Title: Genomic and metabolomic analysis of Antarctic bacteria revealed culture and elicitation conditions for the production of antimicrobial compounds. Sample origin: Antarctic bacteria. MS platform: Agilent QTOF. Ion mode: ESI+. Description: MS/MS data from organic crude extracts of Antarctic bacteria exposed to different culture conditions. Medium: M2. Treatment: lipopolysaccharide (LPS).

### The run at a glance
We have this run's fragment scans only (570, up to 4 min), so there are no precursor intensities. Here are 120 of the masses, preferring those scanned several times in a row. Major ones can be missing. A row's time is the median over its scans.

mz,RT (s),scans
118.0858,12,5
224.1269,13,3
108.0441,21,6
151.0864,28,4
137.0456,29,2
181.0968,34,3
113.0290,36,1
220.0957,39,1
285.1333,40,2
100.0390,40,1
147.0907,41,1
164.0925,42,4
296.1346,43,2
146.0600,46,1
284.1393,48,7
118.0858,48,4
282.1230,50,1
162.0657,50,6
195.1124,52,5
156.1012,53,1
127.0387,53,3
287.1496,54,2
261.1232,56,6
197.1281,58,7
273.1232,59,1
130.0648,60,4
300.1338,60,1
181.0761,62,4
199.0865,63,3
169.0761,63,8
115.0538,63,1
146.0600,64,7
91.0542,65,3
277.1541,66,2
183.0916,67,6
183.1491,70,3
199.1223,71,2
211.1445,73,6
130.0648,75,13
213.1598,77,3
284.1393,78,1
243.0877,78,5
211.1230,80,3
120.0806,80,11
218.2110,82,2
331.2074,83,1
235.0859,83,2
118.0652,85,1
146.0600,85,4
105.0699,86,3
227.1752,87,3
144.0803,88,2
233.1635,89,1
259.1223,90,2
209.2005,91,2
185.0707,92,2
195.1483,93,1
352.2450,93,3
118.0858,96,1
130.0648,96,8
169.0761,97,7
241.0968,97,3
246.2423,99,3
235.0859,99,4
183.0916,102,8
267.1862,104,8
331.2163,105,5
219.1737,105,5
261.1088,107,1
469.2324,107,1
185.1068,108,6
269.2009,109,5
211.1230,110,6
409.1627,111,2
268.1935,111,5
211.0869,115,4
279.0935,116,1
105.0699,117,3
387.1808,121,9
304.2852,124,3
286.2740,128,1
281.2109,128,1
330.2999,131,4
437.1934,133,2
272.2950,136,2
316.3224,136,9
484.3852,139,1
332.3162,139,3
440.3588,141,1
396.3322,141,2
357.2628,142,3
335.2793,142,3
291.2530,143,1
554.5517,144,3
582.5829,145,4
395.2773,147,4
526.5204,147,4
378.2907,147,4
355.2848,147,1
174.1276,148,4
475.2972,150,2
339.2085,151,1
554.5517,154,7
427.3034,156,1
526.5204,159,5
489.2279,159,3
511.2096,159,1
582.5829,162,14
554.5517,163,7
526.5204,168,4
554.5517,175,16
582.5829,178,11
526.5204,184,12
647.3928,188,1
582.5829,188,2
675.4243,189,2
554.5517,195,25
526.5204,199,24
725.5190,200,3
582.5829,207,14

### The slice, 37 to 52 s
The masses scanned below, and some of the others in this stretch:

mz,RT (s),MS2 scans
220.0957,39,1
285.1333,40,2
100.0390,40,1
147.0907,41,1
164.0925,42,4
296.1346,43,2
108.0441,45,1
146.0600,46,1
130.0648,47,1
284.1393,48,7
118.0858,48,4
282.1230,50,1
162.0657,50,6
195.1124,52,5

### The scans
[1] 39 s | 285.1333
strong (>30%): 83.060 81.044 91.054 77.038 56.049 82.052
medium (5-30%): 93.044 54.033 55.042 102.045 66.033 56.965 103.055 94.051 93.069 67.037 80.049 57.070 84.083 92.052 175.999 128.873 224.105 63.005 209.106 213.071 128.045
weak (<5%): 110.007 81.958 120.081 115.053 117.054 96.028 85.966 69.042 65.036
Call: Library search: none. Tentative formulas, best first: C15H17N4O2+, score 0.34. Low-mass fragments fit 103.055 C8H7+, 83.060 C4H7N2+, 57.070 C4H9+, 56.049 C3H6N+, 54.033 C3H4N+.

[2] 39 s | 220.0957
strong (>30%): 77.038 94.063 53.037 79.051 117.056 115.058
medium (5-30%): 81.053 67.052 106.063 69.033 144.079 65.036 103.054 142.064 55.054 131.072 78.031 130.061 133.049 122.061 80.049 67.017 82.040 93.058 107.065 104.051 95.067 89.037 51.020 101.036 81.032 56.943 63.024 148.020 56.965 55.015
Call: Tentative composition C12H14NO3+. Confidence 0.58.
Fragment ions:
  m/z 53.037 C4H5+
  m/z 55.054 C4H7+
  m/z 63.024 C5H3+
  m/z 67.017 C4H3O+
  m/z 69.033 C4H5O+
  m/z 77.038 C6H5+
  m/z 80.049 C5H6N+
  m/z 81.032 C5H5O+
  m/z 89.037 C7H5+
  m/z 103.054 C8H7+
  m/z 104.051 C7H6N+
  m/z 117.056 C5H9O3+
  m/z 122.061 C7H8NO+ (loss of C5H6O2)
  m/z 142.064 C10H8N+ (loss of C2H6O3)
  m/z 144.079 C10H10N+ (loss of C2H4O3)

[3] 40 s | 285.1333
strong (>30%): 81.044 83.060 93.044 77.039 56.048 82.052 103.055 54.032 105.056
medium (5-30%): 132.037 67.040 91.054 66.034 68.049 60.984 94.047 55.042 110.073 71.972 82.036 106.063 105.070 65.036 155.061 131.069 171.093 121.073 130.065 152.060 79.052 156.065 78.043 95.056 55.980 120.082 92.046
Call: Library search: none. Tentative formulas, best first: C15H17N4O2+, score 0.50. Losses from the precursor: C6H12O6 to 105.070. Low-mass fragments fit 130.065 C9H8N+, 77.039 C6H5+, 66.034 C4H4N+, 56.048 C3H6N+, 54.032 C3H4N+.

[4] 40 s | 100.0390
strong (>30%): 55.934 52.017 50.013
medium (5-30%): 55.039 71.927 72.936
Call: Composition C4H6NO2+; not identified further. This scan alone may not settle the call. Some main peaks are unassigned, so the spectrum may be mixed.

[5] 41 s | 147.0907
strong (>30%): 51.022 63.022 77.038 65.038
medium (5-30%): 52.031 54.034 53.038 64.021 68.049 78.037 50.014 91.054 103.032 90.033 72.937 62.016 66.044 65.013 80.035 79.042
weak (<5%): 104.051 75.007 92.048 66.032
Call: [M+H]+ of C9H10N2; best candidate, uncertain: Dimethylbenzimidazole, Cc1cc2nc[nH]c2cc1C. Confidence 0.50.
Fragment ions:
  m/z 51.022 C4H3+ (loss of C5H8N2)
  m/z 53.038 C4H5+ (loss of C5H6N2)
  m/z 54.034 C3H4N+ (loss of C6H7N)
  m/z 63.022 C5H3+ (loss of C4H8N2)
  m/z 65.013 C3HN2+ (loss of C6H10)
  m/z 65.038 C5H5+ (loss of C4H6N2)
  m/z 68.049 C4H6N+ (loss of C5H5N)
  m/z 77.038 C6H5+ (loss of C3H6N2)
  m/z 90.033 C6H4N+ (loss of C3H7N)
  m/z 91.054 C7H7+ (loss of C2H4N2)
  m/z 104.051 C7H6N+ (loss of C2H5N)
Ranked candidates for C9H10N2 [M+H]+:
  Dimethylbenzimidazole, Cc1cc2nc[nH]c2cc1C 0.50
  1,3-Dimethylpyrrolo[1,2-a]pyrazine, Cc1cn2cccc2c(C)n1 0.06
  3,4-Dimethylpyrrolo[1,2-a]pyrazine, Cc1ncc2cccn2c1C 0.05
  not listed 0.39

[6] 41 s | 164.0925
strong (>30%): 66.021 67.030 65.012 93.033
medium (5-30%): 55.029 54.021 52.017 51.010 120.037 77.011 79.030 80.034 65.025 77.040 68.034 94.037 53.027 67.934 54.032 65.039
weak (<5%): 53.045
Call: [M+H]+ of C7H9N5; best candidate, uncertain: 6-dimethylaminopurine, CN(C)c1ncnc2nc[nH]c12. Confidence 0.54.
Fragment ions:
  m/z 52.017 C3H2N+
  m/z 54.032 C3H4N+
  m/z 55.029 C2H3N2+
  m/z 65.012 C3HN2+ (loss of C4H9N3)
  m/z 67.030 C3H3N2+ (loss of C4H7N3)
  m/z 79.030 C4H3N2+ (loss of C3H7N3)
Ranked candidates for C7H9N5 [M+H]+:
  6-dimethylaminopurine, CN(C)c1ncnc2nc[nH]c12 0.54
  N,N-dimethylpurin-4-amine, CN(C)C12N=CN=CC1=NC=N2 0.03
  not listed 0.43

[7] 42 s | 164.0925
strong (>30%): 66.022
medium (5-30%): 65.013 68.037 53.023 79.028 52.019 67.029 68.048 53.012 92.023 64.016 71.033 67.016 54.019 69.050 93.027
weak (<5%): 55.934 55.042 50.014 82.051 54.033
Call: Likely 6-dimethylaminopurine, CN(C)c1ncnc2nc[nH]c12 (C7H9N5, [M+H]+). Confidence 0.85.
Fragment ions:
  m/z 52.019 C3H2N+
  m/z 53.012 C2HN2+
  m/z 64.016 C4H2N+
  m/z 65.013 C3HN2+ (loss of C4H9N3)
  m/z 67.029 C3H3N2+ (loss of C4H7N3)
  m/z 68.048 C4H6N+ (loss of C3H4N4)
  m/z 79.028 C4H3N2+ (loss of C3H7N3)
  m/z 92.023 C4H2N3+ (loss of C3H8N2)
Ranked candidates for C7H9N5 [M+H]+:
  6-dimethylaminopurine, CN(C)c1ncnc2nc[nH]c12 0.85
  not listed 0.15

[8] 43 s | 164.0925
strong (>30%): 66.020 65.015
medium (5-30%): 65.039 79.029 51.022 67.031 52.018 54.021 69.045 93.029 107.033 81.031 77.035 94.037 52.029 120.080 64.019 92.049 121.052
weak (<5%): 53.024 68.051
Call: [M+H]+ of C7H9N5; best candidate, uncertain: 6-dimethylaminopurine, CN(C)c1ncnc2nc[nH]c12. Confidence 0.54.
Fragment ions:
  m/z 51.022 C4H3+
  m/z 52.018 C3H2N+
  m/z 64.019 C4H2N+
  m/z 65.015 C3HN2+ (loss of C4H9N3)
  m/z 69.045 C3H5N2+ (loss of C4H5N3)
  m/z 79.029 C4H3N2+ (loss of C3H7N3)
  m/z 107.033 C4H3N4+ (loss of C3H7N)
  m/z 121.052 C5H5N4+ (loss of C2H5N)
Ranked candidates for C7H9N5 [M+H]+:
  6-dimethylaminopurine, CN(C)c1ncnc2nc[nH]c12 0.54
  not listed 0.46

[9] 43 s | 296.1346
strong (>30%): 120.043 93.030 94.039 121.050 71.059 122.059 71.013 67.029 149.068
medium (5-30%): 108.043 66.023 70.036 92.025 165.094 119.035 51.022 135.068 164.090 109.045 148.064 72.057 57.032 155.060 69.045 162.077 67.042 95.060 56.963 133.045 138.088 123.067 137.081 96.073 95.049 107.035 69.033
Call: Likely N6,N6-Dimethyladenosine, CN(C)c1ncnc2c1ncn2C1OC(CO)C(O)C1O (C12H17N5O4, [M+H]+). Confidence 0.75.
Fragment ions:
  m/z 51.022 C4H3+
  m/z 67.029 C3H3N2+
  m/z 69.045 C3H5N2+
  m/z 71.013 C3H3O2+
  m/z 71.059 C3H7N2+
  m/z 92.025 C4H2N3+
  m/z 94.039 C4H4N3+
  m/z 95.049 C6H7O+
  m/z 95.060 C5H7N2+
  m/z 122.059 C7H8NO+
  m/z 123.067 C5H7N4+
  m/z 138.088 C3H12N3O3+
  m/z 155.060 C10H7N2+
Ranked candidates for C12H17N5O4 [M+H]+:
  N6,N6-Dimethyladenosine, CN(C)c1ncnc2c1ncn2C1OC(CO)C(O)C1O 0.75
  not listed 0.25

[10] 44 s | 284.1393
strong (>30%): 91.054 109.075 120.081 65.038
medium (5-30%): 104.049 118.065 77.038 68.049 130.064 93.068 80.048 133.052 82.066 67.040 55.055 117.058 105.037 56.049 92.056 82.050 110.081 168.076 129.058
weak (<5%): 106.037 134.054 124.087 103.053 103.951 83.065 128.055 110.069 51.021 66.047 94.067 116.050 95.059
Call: C16H18N3O2+; most likely C16H17N3O2 as [M+H]+. No structure assigned. Confidence 0.79.
Fragment ions:
  m/z 55.055 C4H7+
  m/z 56.049 C3H6N+
  m/z 65.038 C5H5+
  m/z 68.049 C4H6N+
  m/z 77.038 C6H5+
  m/z 80.048 C5H6N+
  m/z 82.066 C5H8N+
  m/z 91.054 C7H7+
  m/z 103.053 C8H7+
  m/z 104.049 C7H6N+
  m/z 109.075 C6H9N2+
  m/z 118.065 C8H8N+
  m/z 120.081 C8H10N+
  m/z 124.087 C6H10N3+
  m/z 130.064 C9H8N+
  m/z 168.076 C7H10N3O2+

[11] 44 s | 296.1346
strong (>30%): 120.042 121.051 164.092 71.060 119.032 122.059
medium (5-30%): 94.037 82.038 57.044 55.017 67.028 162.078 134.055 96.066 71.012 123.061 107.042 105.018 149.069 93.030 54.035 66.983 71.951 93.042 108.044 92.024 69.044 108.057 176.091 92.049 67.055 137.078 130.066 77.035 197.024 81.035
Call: Likely N6,N6-Dimethyladenosine, CN(C)c1ncnc2c1ncn2C1OC(CO)C(O)C1O (C12H17N5O4, [M+H]+). Confidence 0.79.
Fragment ions:
  m/z 54.035 C3H4N+
  m/z 55.017 C3H3O+
  m/z 57.044 C2H5N2+
  m/z 67.028 C3H3N2+
  m/z 67.055 C5H7+
  m/z 69.044 C3H5N2+
  m/z 71.012 C3H3O2+
  m/z 71.060 C3H7N2+
  m/z 82.038 C3H4N3+
  m/z 92.024 C4H2N3+
  m/z 92.049 C6H6N+
  m/z 108.044 C6H6NO+
  m/z 122.059 C7H8NO+
  m/z 130.066 C9H8N+
  m/z 134.055 C3H8N3O3+
  m/z 164.092 C7H10N5+ from *n1cnc2c(N(C)C)ncnc21
Ranked candidates for C12H17N5O4 [M+H]+:
  N6,N6-Dimethyladenosine, CN(C)c1ncnc2c1ncn2C1OC(CO)C(O)C1O 0.79
  5-[6-(dimethylamino)purin-9-yl]-2,3,4-trihydroxypentanal, CN(C)c1ncnc2c1ncn2CC(O)C(O)C(O)C=O 0.04
  not listed 0.17

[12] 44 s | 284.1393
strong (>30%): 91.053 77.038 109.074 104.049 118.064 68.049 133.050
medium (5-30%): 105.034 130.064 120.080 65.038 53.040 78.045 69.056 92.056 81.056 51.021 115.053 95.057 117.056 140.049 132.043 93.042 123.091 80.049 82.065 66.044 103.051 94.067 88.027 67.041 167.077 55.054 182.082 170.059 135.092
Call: C16H18N3O2+; most likely C16H17N3O2 as [M+H]+. No structure assigned. Confidence 0.79.
Fragment ions:
  m/z 51.021 C4H3+
  m/z 53.040 C4H5+
  m/z 55.054 C4H7+
  m/z 65.038 C5H5+
  m/z 68.049 C4H6N+
  m/z 77.038 C6H5+
  m/z 80.049 C5H6N+
  m/z 82.065 C5H8N+
  m/z 91.053 C7H7+
  m/z 103.051 C3H7N2O2+
  m/z 104.049 C7H6N+
  m/z 105.034 C7H5O+
  m/z 115.053 C9H7+
  m/z 118.064 C8H8N+
  m/z 120.080 C8H10N+
  m/z 123.091 C7H11N2+
  m/z 130.064 C9H8N+
  m/z 132.043 C8H6NO+
  m/z 135.092 C8H11N2+
  m/z 140.049 C10H6N+
  m/z 170.059 C11H8NO+

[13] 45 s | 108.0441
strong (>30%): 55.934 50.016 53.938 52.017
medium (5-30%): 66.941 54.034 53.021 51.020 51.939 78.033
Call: Tentative composition C6H6NO+. This scan alone may not settle the call. Some main peaks are unassigned, so the spectrum may be mixed.

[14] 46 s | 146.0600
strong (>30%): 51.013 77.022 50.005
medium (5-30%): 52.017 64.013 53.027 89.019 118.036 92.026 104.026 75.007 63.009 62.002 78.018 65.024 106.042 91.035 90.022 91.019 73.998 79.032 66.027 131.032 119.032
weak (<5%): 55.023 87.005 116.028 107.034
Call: Tentative composition C9H8NO+. Some main peaks are unassigned, so the spectrum may be mixed.

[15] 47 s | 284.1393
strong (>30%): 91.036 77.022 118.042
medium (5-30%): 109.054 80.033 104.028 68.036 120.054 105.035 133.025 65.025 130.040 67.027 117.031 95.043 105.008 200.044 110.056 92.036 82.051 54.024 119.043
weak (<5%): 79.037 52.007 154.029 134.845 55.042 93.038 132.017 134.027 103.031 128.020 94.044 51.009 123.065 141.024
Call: C16H18N3O2+; most likely C16H17N3O2 as [M+H]+. No structure assigned. This scan alone may not settle the call. Confidence 0.75.
Fragment ions:
  m/z 120.054 C6H6N3+
  m/z 130.040 C7H4N3+
  m/z 200.044 C10H6N3O2+ (loss of C6H12)

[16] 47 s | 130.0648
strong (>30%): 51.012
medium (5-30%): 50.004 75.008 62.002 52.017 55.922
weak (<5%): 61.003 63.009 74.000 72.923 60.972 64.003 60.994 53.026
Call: Tentative composition C9H8N+. Some main peaks are unassigned, so the spectrum may be mixed.

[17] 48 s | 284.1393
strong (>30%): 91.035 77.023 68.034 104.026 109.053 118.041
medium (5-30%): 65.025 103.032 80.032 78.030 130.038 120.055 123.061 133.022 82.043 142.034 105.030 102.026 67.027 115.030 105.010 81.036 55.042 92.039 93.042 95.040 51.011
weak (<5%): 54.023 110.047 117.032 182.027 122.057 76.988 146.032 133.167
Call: C16H18N3O2+; most likely C16H17N3O2 as [M+H]+. No structure assigned. This scan alone may not settle the call. Confidence 0.75.
Fragment ions:
  m/z 118.041 C6H4N3+
  m/z 120.055 C6H6N3+
  m/z 130.038 C7H4N3+

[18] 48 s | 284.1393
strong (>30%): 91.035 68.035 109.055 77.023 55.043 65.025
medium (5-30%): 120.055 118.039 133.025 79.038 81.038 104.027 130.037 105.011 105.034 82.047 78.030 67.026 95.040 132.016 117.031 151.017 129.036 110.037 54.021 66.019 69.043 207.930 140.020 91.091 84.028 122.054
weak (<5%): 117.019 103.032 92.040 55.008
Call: C16H18N3O2+; most likely C16H17N3O2 as [M+H]+. No structure assigned. This scan alone may not settle the call. Confidence 0.75.
Fragment ions:
  m/z 69.043 C3H5N2+
  m/z 105.034 C7H5O+
  m/z 118.039 C6H4N3+
  m/z 120.055 C6H6N3+

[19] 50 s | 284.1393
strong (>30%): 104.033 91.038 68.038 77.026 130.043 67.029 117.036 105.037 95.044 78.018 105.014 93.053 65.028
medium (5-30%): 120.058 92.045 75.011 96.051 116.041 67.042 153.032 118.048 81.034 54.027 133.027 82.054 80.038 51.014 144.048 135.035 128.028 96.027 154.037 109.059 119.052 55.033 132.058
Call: Composition C16H18N3O2+; not identified further. This scan alone may not settle the call. Some main peaks are unassigned, so the spectrum may be mixed.

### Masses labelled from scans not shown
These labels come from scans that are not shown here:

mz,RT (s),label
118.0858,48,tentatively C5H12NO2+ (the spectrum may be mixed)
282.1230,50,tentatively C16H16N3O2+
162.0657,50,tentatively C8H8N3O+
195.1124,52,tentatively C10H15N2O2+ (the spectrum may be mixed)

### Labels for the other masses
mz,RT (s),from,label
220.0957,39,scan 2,tentatively C12H14NO3+
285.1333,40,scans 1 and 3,unassigned
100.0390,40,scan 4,probably C4H6NO2+ (the spectrum may be mixed)
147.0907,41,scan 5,"tentatively Dimethylbenzimidazole, C9H10N2 [M+H]+"
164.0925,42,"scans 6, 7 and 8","likely 6-dimethylaminopurine, C7H9N5 [M+H]+"
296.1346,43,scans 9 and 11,"likely N6,N6-Dimethyladenosine, C12H17N5O4 [M+H]+"
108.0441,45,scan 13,tentatively C6H6NO+ (the spectrum may be mixed)
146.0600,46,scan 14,tentatively C9H8NO+ (the spectrum may be mixed)
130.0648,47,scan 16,tentatively C9H8N+ (the spectrum may be mixed)
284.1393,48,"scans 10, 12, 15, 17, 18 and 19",probably C16H17N3O2 [M+H]+